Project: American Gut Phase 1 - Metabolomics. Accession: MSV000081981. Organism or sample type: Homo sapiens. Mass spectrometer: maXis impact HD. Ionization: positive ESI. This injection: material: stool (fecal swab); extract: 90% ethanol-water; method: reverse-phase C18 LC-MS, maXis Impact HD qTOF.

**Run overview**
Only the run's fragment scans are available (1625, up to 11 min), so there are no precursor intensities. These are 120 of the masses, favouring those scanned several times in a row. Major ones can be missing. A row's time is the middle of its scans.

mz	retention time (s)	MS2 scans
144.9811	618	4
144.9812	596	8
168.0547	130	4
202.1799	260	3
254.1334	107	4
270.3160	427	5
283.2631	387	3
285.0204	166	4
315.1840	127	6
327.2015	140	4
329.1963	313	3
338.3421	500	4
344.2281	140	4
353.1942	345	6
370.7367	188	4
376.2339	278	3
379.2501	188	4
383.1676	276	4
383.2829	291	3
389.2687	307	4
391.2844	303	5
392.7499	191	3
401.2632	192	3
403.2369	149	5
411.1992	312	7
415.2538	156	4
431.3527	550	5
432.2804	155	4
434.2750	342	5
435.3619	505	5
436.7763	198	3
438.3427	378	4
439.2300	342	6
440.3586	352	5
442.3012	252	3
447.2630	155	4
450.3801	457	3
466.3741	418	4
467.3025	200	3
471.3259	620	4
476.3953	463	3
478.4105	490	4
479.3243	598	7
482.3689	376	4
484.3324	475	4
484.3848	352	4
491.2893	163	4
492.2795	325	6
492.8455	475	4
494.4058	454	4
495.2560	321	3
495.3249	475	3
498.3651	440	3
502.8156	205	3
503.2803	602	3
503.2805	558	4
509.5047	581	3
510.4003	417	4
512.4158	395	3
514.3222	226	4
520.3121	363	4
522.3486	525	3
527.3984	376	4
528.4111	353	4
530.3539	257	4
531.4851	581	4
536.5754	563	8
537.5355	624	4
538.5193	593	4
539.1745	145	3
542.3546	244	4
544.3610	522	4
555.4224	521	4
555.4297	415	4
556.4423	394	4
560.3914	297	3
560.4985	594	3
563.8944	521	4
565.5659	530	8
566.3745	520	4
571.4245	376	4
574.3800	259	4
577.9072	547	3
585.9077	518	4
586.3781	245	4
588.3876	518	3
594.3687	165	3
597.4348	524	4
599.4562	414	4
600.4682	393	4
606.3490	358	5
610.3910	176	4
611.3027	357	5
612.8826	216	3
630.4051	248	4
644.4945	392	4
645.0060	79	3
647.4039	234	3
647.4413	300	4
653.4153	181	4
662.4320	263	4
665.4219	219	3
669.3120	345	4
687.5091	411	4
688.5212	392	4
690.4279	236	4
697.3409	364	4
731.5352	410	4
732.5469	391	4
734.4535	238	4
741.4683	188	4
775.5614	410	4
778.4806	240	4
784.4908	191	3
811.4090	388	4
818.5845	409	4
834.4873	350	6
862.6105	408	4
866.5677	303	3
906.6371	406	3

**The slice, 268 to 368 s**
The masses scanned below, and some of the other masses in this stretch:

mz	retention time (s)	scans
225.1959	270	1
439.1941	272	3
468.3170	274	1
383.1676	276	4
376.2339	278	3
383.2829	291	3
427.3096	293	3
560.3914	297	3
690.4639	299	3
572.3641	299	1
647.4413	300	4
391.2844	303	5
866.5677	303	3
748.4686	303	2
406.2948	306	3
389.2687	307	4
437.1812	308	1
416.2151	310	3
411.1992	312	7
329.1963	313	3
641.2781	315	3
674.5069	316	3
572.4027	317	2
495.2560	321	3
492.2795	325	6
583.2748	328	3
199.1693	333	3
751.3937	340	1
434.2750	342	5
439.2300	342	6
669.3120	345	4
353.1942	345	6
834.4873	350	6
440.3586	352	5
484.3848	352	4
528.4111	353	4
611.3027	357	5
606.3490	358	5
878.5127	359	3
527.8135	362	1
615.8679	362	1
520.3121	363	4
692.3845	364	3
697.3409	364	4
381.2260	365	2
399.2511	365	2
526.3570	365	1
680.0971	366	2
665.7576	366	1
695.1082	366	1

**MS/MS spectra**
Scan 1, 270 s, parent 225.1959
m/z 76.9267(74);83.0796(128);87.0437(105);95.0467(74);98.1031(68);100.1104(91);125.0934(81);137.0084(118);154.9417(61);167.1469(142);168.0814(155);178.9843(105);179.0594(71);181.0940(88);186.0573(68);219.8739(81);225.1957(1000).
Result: Tentative composition C13H25N2O+. A better scan would help confirm this.

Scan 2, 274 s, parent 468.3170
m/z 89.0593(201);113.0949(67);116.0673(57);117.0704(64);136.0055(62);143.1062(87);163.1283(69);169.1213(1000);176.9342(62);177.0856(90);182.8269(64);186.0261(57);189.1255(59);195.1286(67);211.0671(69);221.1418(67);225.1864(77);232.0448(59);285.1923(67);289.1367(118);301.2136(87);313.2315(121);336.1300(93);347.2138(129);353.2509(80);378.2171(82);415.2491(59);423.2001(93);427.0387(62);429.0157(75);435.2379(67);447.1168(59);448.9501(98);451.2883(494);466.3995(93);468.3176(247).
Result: Losses from the precursor: NH3 to 451.2883. Small ions: 117.0704 C9H9+, 89.0593 C4H9O2+. No confident formula. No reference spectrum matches.

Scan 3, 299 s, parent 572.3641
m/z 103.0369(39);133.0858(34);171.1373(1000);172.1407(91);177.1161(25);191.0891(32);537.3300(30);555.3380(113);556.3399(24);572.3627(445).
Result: Tentative composition C26H54NO12+. Another ion of the same compound would help confirm this.
Fragment ions: 171.1373 C10H19O2+; 555.3380 C26H51O12+ (loss of NH3); 572.3627 C26H54NO12+ (precursor)

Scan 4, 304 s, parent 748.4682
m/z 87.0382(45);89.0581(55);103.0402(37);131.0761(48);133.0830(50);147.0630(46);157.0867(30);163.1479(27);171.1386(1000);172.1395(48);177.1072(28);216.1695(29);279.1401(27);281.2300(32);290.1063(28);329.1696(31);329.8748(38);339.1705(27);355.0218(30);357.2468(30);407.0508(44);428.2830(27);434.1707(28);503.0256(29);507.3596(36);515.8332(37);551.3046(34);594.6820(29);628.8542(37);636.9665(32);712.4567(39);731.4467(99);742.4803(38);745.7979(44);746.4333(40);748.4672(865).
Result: Tentative composition C34H70NO16+. Likely class: Carboxylic acids and derivatives.
Fragment ions: 171.1386 C10H19O2+; 748.4672 C34H70NO16+ (precursor)

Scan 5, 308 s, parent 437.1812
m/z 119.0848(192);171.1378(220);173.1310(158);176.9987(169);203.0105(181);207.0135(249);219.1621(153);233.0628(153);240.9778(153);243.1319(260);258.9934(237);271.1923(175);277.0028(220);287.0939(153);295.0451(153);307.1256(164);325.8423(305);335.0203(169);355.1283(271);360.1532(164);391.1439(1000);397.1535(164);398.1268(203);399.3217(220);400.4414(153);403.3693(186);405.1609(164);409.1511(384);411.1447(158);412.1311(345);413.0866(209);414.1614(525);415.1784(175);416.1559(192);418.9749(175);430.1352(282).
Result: Losses from the precursor: C2H4 to 409.1511. Small ions: 119.0848 C9H11+. No confident formula. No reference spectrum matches.

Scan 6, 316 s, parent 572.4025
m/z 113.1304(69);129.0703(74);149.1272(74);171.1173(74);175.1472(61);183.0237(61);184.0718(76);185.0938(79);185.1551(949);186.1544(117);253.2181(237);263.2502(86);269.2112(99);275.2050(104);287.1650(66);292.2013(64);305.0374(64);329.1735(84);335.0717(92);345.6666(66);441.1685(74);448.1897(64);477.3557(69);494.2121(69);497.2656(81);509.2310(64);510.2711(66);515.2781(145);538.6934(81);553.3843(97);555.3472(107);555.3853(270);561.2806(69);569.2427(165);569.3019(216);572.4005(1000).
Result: Small ions: 171.1173 C13H15+, 149.1272 C6H17N2O2+, 129.0703 C10H9+. No confident formula. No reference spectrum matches.

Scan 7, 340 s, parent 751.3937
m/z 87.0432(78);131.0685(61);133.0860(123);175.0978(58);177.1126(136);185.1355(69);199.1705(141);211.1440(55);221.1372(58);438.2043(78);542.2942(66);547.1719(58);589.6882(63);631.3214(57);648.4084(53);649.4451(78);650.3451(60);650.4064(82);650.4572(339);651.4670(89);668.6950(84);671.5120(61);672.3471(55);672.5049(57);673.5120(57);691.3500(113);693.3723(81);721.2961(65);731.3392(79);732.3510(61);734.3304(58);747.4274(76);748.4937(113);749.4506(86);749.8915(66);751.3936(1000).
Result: Tentative composition C35H60NO16+. What was isolated is the M+1 isotope of that ion.

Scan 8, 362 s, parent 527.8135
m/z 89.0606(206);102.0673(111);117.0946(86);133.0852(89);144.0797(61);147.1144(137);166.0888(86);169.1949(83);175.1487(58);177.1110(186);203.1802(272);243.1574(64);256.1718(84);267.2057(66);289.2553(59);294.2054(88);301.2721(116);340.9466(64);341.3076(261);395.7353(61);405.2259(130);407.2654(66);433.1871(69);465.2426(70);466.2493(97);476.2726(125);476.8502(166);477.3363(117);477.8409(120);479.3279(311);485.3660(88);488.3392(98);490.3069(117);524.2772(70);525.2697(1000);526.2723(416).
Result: Small ions: 169.1949 C12H25+, 144.0797 C10H10N+. No confident formula. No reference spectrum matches.

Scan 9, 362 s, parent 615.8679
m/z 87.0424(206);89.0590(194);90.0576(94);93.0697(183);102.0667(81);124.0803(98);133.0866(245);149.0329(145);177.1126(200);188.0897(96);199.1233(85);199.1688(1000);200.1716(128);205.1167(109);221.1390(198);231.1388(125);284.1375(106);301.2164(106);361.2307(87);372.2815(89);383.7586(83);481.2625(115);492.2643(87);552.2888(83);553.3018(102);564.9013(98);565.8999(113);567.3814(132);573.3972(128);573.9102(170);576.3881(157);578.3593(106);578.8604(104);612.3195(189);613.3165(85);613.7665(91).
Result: Small ions: 93.0697 C7H9+, 89.0590 C4H9O2+. No confident formula. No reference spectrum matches.

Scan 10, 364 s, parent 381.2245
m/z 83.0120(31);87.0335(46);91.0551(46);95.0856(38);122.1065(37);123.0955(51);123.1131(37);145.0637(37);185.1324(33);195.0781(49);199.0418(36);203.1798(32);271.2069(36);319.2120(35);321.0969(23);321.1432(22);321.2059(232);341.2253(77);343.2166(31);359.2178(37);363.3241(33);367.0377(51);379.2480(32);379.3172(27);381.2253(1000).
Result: Tentative composition C19H34NaO6+.

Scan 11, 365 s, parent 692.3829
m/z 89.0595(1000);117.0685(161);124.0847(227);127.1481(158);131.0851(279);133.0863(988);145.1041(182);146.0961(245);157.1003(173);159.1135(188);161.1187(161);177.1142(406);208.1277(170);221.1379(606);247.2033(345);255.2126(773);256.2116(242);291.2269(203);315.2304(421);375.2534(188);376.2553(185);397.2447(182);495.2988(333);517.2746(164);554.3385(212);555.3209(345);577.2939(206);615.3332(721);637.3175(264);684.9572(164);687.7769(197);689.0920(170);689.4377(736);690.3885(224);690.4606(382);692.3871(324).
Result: Tentative composition C33H58NO14+.
Fragment ions: 89.0595 C4H9O2+; 127.1481 C9H19+; 131.0851 C10H11+; 146.0961 C10H12N+; 157.1003 C12H13+; 161.1187 C11H15N+•; 221.1379 C10H21O5+; 315.2304 C21H31O2+; 375.2534 C23H35O4+; 495.2988 C30H41NO5+•; 615.3332 C31H51O12+ (loss of C2H7NO2); 692.3871 C33H58NO14+ (precursor)

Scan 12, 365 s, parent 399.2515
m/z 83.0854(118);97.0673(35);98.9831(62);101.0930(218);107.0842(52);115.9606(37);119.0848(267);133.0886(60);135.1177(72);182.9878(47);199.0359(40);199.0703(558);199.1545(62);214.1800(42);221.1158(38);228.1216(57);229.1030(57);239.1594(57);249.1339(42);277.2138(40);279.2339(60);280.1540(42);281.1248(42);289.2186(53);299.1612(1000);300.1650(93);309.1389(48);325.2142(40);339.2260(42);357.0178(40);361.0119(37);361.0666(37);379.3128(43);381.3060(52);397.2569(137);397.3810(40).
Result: Small ions: 119.0848 C9H11+, 83.0854 C6H11+. No confident formula. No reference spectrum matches.

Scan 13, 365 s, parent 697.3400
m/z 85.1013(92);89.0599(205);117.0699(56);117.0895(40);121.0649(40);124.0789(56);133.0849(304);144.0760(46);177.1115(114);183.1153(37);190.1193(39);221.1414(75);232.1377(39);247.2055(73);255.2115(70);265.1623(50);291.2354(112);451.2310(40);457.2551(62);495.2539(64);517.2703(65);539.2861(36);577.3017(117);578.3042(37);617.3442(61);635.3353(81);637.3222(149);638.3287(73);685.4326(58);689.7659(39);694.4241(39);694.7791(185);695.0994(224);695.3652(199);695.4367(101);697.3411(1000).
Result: Tentative composition C33H54NaO14+. A better scan would help confirm this.
Fragment ions: 85.1013 C6H13+; 89.0599 C4H9O2+; 117.0699 C9H9+; 121.0649 C8H9O+; 183.1153 C14H15+; 247.2055 C17H27O+; 255.2115 C19H27+; 457.2551 C25H38NaO6+; 495.2539 C24H40NaO9+; 539.2861 C28H43O10+ (loss of C5H11NaO4); 577.3017 C31H45O10+; 635.3353 C32H52NaO11+ (loss of CH2O3); 697.3411 C33H54NaO14+ (precursor)

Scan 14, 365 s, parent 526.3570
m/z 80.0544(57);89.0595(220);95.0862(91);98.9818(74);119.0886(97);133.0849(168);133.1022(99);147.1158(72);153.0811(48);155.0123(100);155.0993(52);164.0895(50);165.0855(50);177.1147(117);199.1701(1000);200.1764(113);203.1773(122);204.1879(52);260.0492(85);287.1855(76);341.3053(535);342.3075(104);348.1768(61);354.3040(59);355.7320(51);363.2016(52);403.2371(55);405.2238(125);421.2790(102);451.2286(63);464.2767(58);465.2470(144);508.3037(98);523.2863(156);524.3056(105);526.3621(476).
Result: Small ions: 147.1158 C11H15+, 95.0862 C7H11+, 89.0595 C4H9O2+. No confident formula. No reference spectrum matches.

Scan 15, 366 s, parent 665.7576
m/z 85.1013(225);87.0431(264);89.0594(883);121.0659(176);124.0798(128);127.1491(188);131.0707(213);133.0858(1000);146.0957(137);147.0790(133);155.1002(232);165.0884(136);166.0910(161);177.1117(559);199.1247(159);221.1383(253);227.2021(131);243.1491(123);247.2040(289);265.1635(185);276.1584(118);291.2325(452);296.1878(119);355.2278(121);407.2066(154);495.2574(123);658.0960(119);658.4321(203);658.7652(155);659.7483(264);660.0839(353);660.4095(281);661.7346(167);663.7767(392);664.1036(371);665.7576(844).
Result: Small ions: 146.0957 C10H12N+, 131.0707 C6H11O3+, 89.0594 C4H9O2+, 87.0431 C4H7O2+, 85.1013 C6H13+. No confident formula. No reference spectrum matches.

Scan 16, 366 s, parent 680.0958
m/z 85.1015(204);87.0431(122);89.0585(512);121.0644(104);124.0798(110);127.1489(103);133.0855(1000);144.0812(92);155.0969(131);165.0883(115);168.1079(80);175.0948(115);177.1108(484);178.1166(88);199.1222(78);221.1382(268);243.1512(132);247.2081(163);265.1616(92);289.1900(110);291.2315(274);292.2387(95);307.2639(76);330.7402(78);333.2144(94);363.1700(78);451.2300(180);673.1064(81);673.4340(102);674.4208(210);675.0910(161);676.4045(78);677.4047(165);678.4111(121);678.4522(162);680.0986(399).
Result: Small ions: 144.0812 C10H10N+, 87.0431 C4H7O2+, 85.1015 C6H13+. No confident formula. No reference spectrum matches.

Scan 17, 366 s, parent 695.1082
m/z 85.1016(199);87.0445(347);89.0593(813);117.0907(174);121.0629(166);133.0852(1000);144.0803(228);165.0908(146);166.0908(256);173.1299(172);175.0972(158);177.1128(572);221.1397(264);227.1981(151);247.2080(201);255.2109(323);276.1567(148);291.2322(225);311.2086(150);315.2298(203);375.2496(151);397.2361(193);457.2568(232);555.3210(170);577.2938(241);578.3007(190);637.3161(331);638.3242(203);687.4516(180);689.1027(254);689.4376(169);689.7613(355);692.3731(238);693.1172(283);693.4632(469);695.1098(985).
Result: Small ions: 144.0803 C10H10N+, 89.0593 C4H9O2+, 87.0445 C4H7O2+, 85.1016 C6H13+. No confident formula. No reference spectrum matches.

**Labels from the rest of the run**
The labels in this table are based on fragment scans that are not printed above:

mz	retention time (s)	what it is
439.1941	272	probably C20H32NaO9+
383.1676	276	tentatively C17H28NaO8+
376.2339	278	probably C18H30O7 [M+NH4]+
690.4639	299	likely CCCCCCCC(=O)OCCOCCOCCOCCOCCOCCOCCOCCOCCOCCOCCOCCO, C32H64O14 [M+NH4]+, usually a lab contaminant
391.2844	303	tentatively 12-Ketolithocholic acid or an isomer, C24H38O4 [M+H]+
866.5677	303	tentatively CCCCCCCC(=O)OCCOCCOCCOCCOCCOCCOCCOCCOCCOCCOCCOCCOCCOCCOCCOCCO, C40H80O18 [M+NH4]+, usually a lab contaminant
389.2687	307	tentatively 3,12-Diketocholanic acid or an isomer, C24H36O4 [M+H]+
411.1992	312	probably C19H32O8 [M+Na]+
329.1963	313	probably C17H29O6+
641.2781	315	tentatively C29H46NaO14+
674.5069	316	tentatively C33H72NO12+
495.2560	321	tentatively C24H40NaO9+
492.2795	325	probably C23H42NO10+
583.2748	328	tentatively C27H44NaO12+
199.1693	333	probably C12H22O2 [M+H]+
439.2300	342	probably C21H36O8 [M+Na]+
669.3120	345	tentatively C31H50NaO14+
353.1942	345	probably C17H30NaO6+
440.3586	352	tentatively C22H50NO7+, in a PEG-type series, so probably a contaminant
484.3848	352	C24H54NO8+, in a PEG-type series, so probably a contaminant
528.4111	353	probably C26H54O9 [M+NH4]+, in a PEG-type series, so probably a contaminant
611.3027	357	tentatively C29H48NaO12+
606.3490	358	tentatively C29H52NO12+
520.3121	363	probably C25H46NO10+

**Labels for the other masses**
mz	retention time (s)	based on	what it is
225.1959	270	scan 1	tentatively C13H25N2O+
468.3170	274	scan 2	unassigned
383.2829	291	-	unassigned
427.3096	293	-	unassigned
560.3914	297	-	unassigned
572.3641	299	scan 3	tentatively C26H54NO12+
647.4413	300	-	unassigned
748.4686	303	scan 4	tentatively C34H70NO16+
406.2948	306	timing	probably [M+NH4]+ of the molecule that gives 389.2687 (tentatively 3,12-Diketocholanic acid or an isomer)
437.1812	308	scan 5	unassigned
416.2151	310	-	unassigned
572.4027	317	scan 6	unassigned
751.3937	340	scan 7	perhaps an isotope peak of C35H60NO16+
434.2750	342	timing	probably [M+NH4]+ of the molecule that gives 439.2300 (C21H36O8)
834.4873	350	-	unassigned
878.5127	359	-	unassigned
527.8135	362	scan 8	unassigned
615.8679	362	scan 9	unassigned
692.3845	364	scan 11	tentatively C33H58NO14+
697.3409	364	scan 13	tentatively C33H54NaO14+
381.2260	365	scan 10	tentatively C19H34NaO6+
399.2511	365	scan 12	unassigned
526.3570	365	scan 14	unassigned
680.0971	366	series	likely a PEG-type polymer or detergent, in a series with steps of C2H4O
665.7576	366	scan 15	unassigned
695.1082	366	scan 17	unassigned

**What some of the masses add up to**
- At 307 s, 2 masses probably come from one molecule, tentatively 3,12-Diketocholanic acid or an isomer (C24H36O4): 389.2687 [M+H]+ and 406.2948 [M+NH4]+.
- At 342 s, 2 masses probably come from one molecule, C21H36O8: 439.2300 [M+Na]+ and 434.2750 [M+NH4]+.